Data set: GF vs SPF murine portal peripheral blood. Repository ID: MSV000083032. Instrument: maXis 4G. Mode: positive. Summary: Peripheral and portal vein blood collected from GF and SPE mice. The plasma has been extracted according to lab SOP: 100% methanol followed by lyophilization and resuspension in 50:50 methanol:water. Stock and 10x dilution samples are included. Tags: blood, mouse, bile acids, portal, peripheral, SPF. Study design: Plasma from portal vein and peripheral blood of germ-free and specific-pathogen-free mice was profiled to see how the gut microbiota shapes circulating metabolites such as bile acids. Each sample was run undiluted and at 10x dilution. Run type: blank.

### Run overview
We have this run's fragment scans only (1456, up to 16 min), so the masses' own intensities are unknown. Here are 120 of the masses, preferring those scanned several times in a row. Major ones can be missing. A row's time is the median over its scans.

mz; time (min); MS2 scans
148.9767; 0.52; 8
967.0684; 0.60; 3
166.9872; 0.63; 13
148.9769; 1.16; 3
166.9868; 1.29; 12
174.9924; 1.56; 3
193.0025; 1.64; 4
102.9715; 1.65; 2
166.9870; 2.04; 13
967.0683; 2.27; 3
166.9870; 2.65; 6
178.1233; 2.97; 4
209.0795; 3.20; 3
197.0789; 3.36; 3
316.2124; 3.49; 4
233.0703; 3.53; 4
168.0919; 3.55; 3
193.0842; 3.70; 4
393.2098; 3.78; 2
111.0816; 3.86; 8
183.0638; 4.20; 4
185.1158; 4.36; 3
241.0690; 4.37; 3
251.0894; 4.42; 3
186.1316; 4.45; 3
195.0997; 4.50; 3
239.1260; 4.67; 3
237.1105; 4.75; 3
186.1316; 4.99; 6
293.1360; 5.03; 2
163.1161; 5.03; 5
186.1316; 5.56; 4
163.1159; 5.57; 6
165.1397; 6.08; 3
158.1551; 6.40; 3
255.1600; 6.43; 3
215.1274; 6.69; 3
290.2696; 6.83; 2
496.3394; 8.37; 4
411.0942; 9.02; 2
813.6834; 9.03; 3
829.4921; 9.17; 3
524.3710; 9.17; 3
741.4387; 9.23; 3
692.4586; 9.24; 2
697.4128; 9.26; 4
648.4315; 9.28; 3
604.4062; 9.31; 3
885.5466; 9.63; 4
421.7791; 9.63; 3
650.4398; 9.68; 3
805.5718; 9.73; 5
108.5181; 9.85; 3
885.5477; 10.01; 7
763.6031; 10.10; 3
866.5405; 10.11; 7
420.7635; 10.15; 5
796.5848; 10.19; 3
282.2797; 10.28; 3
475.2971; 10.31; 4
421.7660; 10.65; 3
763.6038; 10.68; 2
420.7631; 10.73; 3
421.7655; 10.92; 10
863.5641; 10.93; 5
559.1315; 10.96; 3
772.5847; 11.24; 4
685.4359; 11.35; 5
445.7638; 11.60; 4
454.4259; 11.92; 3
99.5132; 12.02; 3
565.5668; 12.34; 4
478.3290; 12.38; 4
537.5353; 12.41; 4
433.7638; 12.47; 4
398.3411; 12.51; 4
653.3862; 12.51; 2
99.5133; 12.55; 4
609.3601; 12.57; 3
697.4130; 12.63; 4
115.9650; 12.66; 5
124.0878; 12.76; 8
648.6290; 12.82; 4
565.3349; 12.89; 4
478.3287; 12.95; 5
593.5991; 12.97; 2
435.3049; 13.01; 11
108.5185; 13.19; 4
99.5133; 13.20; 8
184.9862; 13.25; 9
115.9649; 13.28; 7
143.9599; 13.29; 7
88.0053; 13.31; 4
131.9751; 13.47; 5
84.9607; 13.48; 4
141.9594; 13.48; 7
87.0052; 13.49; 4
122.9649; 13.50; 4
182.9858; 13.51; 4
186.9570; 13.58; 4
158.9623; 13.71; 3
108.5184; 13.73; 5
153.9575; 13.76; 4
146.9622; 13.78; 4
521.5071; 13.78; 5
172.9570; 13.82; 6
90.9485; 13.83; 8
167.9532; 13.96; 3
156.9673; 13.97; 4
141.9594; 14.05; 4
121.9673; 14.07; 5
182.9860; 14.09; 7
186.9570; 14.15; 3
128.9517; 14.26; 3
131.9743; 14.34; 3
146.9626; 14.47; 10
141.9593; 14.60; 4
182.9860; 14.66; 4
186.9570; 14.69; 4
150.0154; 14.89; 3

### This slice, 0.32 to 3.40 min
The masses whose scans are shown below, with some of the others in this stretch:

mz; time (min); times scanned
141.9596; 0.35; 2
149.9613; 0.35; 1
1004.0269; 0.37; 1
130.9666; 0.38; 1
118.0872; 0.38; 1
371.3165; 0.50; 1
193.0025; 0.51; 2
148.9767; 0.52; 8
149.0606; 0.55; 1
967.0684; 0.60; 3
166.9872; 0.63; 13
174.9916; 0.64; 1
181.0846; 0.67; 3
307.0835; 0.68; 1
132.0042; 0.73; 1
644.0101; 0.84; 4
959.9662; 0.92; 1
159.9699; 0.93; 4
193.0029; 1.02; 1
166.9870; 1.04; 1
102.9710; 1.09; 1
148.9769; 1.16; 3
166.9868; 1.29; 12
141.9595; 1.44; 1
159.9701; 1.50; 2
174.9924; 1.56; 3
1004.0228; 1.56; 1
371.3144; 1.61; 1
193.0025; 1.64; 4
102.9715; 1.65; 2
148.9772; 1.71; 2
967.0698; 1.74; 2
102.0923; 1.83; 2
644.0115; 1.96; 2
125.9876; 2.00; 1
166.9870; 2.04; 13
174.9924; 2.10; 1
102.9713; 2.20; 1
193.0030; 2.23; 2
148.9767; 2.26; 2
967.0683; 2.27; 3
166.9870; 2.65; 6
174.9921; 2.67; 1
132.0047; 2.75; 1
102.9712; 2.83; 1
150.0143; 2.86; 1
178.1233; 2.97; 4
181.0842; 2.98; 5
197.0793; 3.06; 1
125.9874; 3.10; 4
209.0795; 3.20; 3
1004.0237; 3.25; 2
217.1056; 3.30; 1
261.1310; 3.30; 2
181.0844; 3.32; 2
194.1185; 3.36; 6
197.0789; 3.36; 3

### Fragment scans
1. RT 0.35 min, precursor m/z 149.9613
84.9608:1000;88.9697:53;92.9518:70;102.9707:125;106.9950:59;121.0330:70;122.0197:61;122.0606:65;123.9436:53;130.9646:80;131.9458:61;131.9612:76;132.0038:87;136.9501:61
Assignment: Reads as inorganic or metal-containing ion.

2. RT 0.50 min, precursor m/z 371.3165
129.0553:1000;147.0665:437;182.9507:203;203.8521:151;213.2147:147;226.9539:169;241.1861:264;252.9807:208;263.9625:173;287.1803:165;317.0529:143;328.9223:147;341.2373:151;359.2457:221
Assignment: Tentative composition C22H43O4+. Some main peaks are unassigned, so the spectrum may be mixed.

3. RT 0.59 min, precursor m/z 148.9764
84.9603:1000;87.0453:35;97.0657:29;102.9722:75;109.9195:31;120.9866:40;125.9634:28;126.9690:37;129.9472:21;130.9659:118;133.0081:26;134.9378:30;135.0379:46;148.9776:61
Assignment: Reads as iron adduct ion (FeC2H7NO3+).

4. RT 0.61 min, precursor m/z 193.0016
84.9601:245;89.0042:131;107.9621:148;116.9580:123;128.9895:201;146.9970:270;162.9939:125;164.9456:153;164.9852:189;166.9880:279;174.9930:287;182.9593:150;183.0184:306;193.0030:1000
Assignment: Losses from the precursor: H2O to 174.9930, CH2O2 to 146.9970. Formula: undetermined. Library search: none.

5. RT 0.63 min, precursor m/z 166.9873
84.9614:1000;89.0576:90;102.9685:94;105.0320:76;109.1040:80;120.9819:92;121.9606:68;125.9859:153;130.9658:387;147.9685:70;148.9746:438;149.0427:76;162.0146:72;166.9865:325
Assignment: Reads as inorganic or metal-containing ion.

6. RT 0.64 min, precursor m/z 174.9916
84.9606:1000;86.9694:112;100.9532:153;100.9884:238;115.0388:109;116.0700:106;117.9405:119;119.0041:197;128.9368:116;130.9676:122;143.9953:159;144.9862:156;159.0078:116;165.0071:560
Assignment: Reads as calcium adduct ion (CaC4H7O5+). A better scan would help confirm this.

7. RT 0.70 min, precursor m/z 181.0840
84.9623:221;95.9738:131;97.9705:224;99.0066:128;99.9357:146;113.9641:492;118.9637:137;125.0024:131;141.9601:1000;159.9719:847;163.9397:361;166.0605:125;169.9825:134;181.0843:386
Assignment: Reads as inorganic or metal-containing ion. A better scan would help confirm this.

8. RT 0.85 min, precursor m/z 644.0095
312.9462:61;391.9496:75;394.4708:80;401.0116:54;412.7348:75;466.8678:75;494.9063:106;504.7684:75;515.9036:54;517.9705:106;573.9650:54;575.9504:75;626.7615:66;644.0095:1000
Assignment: Reads as inorganic or metal-containing ion.

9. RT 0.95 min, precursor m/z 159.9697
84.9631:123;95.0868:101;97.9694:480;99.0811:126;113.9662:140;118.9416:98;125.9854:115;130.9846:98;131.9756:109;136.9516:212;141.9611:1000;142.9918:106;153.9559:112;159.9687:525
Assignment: Reads as inorganic or metal-containing ion.

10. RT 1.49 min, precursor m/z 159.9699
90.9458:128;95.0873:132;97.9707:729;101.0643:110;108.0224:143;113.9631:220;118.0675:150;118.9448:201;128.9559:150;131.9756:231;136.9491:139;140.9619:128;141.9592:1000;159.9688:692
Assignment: Reads as inorganic or metal-containing ion.

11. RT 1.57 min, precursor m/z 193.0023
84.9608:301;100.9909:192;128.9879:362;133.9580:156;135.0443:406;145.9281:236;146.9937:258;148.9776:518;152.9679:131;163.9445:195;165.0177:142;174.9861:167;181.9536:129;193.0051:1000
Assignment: Reads as inorganic or metal-containing ion.

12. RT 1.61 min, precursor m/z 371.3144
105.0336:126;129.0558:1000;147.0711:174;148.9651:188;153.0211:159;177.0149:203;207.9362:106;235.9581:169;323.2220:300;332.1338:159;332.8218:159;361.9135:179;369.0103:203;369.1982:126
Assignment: Composition C22H43O4+; not identified further. A better scan would help confirm this. Some main peaks are unassigned, so the spectrum may be mixed.

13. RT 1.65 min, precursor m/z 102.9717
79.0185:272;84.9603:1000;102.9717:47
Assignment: Reads as inorganic or metal-containing ion.

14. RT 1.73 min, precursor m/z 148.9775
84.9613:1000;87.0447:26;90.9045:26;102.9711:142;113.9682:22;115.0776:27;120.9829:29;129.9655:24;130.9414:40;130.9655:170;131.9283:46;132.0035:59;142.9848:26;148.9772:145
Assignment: Reads as iron adduct ion (FeC2H7NO3+).

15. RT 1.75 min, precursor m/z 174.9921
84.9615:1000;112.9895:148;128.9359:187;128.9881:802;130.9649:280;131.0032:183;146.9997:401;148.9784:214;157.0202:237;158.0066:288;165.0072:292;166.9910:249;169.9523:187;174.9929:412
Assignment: Reads as calcium adduct ion (CaC4H7O5+). A better scan would help confirm this.

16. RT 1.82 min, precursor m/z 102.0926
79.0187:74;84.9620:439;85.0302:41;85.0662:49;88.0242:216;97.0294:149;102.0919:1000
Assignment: Losses from the precursor: NH3 to 85.0662. Formula: undetermined. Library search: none.

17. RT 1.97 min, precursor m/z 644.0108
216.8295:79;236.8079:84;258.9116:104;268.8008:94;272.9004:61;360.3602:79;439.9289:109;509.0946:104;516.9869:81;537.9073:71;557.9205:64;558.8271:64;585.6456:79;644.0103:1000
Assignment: Reads as inorganic or metal-containing ion.

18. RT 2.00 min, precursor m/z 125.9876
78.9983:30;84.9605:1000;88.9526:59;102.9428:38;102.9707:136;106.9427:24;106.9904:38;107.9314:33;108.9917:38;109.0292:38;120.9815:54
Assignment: Reads as inorganic or metal-containing ion.

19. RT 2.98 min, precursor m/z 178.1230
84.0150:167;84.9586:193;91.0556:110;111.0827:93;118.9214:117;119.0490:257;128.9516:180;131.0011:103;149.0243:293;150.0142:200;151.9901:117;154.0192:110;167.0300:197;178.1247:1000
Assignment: Tentative composition C11H16NO+. This spectrum alone may not be enough to confirm it. Some main peaks are unassigned, so the spectrum may be mixed.

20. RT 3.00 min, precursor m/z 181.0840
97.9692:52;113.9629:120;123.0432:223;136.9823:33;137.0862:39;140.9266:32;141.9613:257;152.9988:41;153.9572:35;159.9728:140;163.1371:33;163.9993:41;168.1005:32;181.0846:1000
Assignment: Reads as inorganic or metal-containing ion. A better scan would help confirm this.

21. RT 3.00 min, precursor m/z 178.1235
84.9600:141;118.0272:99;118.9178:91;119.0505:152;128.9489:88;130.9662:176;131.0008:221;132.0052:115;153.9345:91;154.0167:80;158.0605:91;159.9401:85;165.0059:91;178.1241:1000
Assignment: Losses from the precursor: C3H9N to 119.0505. Formula: undetermined. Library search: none.

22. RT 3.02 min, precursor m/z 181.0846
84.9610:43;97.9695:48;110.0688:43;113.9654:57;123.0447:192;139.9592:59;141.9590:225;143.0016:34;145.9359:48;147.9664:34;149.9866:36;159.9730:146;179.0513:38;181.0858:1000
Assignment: Reads as inorganic or metal-containing ion. A better scan would help confirm this.

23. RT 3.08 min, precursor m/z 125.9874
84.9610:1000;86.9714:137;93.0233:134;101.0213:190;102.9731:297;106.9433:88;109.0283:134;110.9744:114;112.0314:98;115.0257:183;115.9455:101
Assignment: Reads as inorganic or metal-containing ion. A better scan would help confirm this.

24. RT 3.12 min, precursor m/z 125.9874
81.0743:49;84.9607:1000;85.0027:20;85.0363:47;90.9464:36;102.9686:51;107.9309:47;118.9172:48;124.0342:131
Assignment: Reads as inorganic or metal-containing ion.

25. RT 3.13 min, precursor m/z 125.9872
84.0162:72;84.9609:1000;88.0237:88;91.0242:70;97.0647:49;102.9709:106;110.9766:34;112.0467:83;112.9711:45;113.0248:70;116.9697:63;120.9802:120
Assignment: Reads as inorganic or metal-containing ion. A better scan would help confirm this.

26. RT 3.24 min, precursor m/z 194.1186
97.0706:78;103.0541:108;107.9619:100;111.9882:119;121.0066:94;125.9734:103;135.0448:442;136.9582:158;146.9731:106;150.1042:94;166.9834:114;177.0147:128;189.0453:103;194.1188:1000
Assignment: Tentative composition C11H16NO2+. A better scan would help confirm this.

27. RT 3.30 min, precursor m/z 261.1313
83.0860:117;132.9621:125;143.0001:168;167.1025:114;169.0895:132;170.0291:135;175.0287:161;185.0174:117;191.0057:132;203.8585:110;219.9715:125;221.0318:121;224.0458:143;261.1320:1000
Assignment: Tentative composition C10H22NaO6+. Another ion of the same compound would help confirm this. Some main peaks are unassigned, so the spectrum may be mixed.

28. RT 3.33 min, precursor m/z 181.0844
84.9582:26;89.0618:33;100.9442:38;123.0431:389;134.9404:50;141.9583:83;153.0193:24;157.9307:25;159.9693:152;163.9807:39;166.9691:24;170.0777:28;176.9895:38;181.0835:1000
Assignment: Reads as inorganic or metal-containing ion. A better scan would help confirm this.

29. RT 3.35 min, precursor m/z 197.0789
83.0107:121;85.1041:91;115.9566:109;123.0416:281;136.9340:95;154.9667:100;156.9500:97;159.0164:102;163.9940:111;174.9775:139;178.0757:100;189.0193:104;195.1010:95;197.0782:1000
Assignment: Tentatively Diethyl succinate, CCOC(=O)CCC(=O)OCC (C8H14O4, [M+Na]+).

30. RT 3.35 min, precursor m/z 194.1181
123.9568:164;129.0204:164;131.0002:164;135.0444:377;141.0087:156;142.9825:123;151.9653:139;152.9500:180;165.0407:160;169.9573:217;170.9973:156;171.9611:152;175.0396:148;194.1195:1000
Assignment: Tentative composition C11H16NO2+. Some main peaks are unassigned, so the spectrum may be mixed.

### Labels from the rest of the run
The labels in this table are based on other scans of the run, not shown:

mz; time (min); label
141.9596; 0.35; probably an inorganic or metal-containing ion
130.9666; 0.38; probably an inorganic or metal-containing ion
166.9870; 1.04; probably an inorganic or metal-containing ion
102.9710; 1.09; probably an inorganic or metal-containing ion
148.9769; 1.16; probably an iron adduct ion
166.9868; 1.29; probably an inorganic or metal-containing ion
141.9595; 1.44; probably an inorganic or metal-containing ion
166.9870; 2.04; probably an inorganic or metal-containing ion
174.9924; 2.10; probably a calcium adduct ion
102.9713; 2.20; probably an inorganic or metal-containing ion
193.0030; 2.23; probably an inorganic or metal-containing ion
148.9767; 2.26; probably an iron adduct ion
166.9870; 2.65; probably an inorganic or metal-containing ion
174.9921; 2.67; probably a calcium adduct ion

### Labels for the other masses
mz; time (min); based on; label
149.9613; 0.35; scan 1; probably an inorganic or metal-containing ion
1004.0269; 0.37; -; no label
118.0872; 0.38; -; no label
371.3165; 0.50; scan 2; tentatively C22H43O4+ (the spectrum may be mixed)
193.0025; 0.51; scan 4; no label
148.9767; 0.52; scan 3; probably an iron adduct ion
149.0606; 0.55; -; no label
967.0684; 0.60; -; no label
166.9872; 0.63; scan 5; probably an inorganic or metal-containing ion
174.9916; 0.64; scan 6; probably a calcium adduct ion
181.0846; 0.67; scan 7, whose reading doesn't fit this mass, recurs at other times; no label (perhaps background, or a peak's tail)
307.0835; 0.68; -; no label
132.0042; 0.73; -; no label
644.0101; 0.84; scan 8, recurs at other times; probably an inorganic or metal-containing ion (perhaps background, or a peak's tail)
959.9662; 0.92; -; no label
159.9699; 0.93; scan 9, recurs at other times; probably an inorganic or metal-containing ion (perhaps background, or a peak's tail)
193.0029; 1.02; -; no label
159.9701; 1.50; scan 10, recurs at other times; probably an inorganic or metal-containing ion (perhaps background, or a peak's tail)
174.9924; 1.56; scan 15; probably a calcium adduct ion
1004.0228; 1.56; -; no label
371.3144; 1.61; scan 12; probably C22H43O4+ (the spectrum may be mixed)
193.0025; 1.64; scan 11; probably an inorganic or metal-containing ion
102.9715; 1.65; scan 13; probably an inorganic or metal-containing ion
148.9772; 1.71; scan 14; probably an iron adduct ion
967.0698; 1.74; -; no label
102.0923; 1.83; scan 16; no label
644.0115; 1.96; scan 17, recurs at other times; probably an inorganic or metal-containing ion (perhaps background, or a peak's tail)
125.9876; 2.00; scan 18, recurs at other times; probably an inorganic or metal-containing ion (perhaps background, or a peak's tail)
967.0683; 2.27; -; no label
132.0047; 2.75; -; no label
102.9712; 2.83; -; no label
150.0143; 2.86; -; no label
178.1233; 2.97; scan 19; tentatively C11H16NO+ (the spectrum may be mixed)
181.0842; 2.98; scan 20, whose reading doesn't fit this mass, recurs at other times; no label (perhaps background, or a peak's tail)
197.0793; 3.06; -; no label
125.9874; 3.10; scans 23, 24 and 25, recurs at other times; probably an inorganic or metal-containing ion (perhaps background, or a peak's tail)
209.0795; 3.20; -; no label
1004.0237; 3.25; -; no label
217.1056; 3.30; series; probably a PEG-type polymer or detergent, in a series 44.026 Da apart in neutral mass
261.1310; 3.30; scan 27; tentatively C10H22NaO6+ (the spectrum may be mixed), in a PEG-type series, so probably a contaminant
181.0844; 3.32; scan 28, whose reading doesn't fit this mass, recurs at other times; no label (perhaps background, or a peak's tail)
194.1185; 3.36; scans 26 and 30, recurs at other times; tentatively C11H16NO2+ (perhaps background, or a peak's tail)
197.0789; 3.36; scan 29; tentatively Diethyl succinate, C8H14O4 [M+Na]+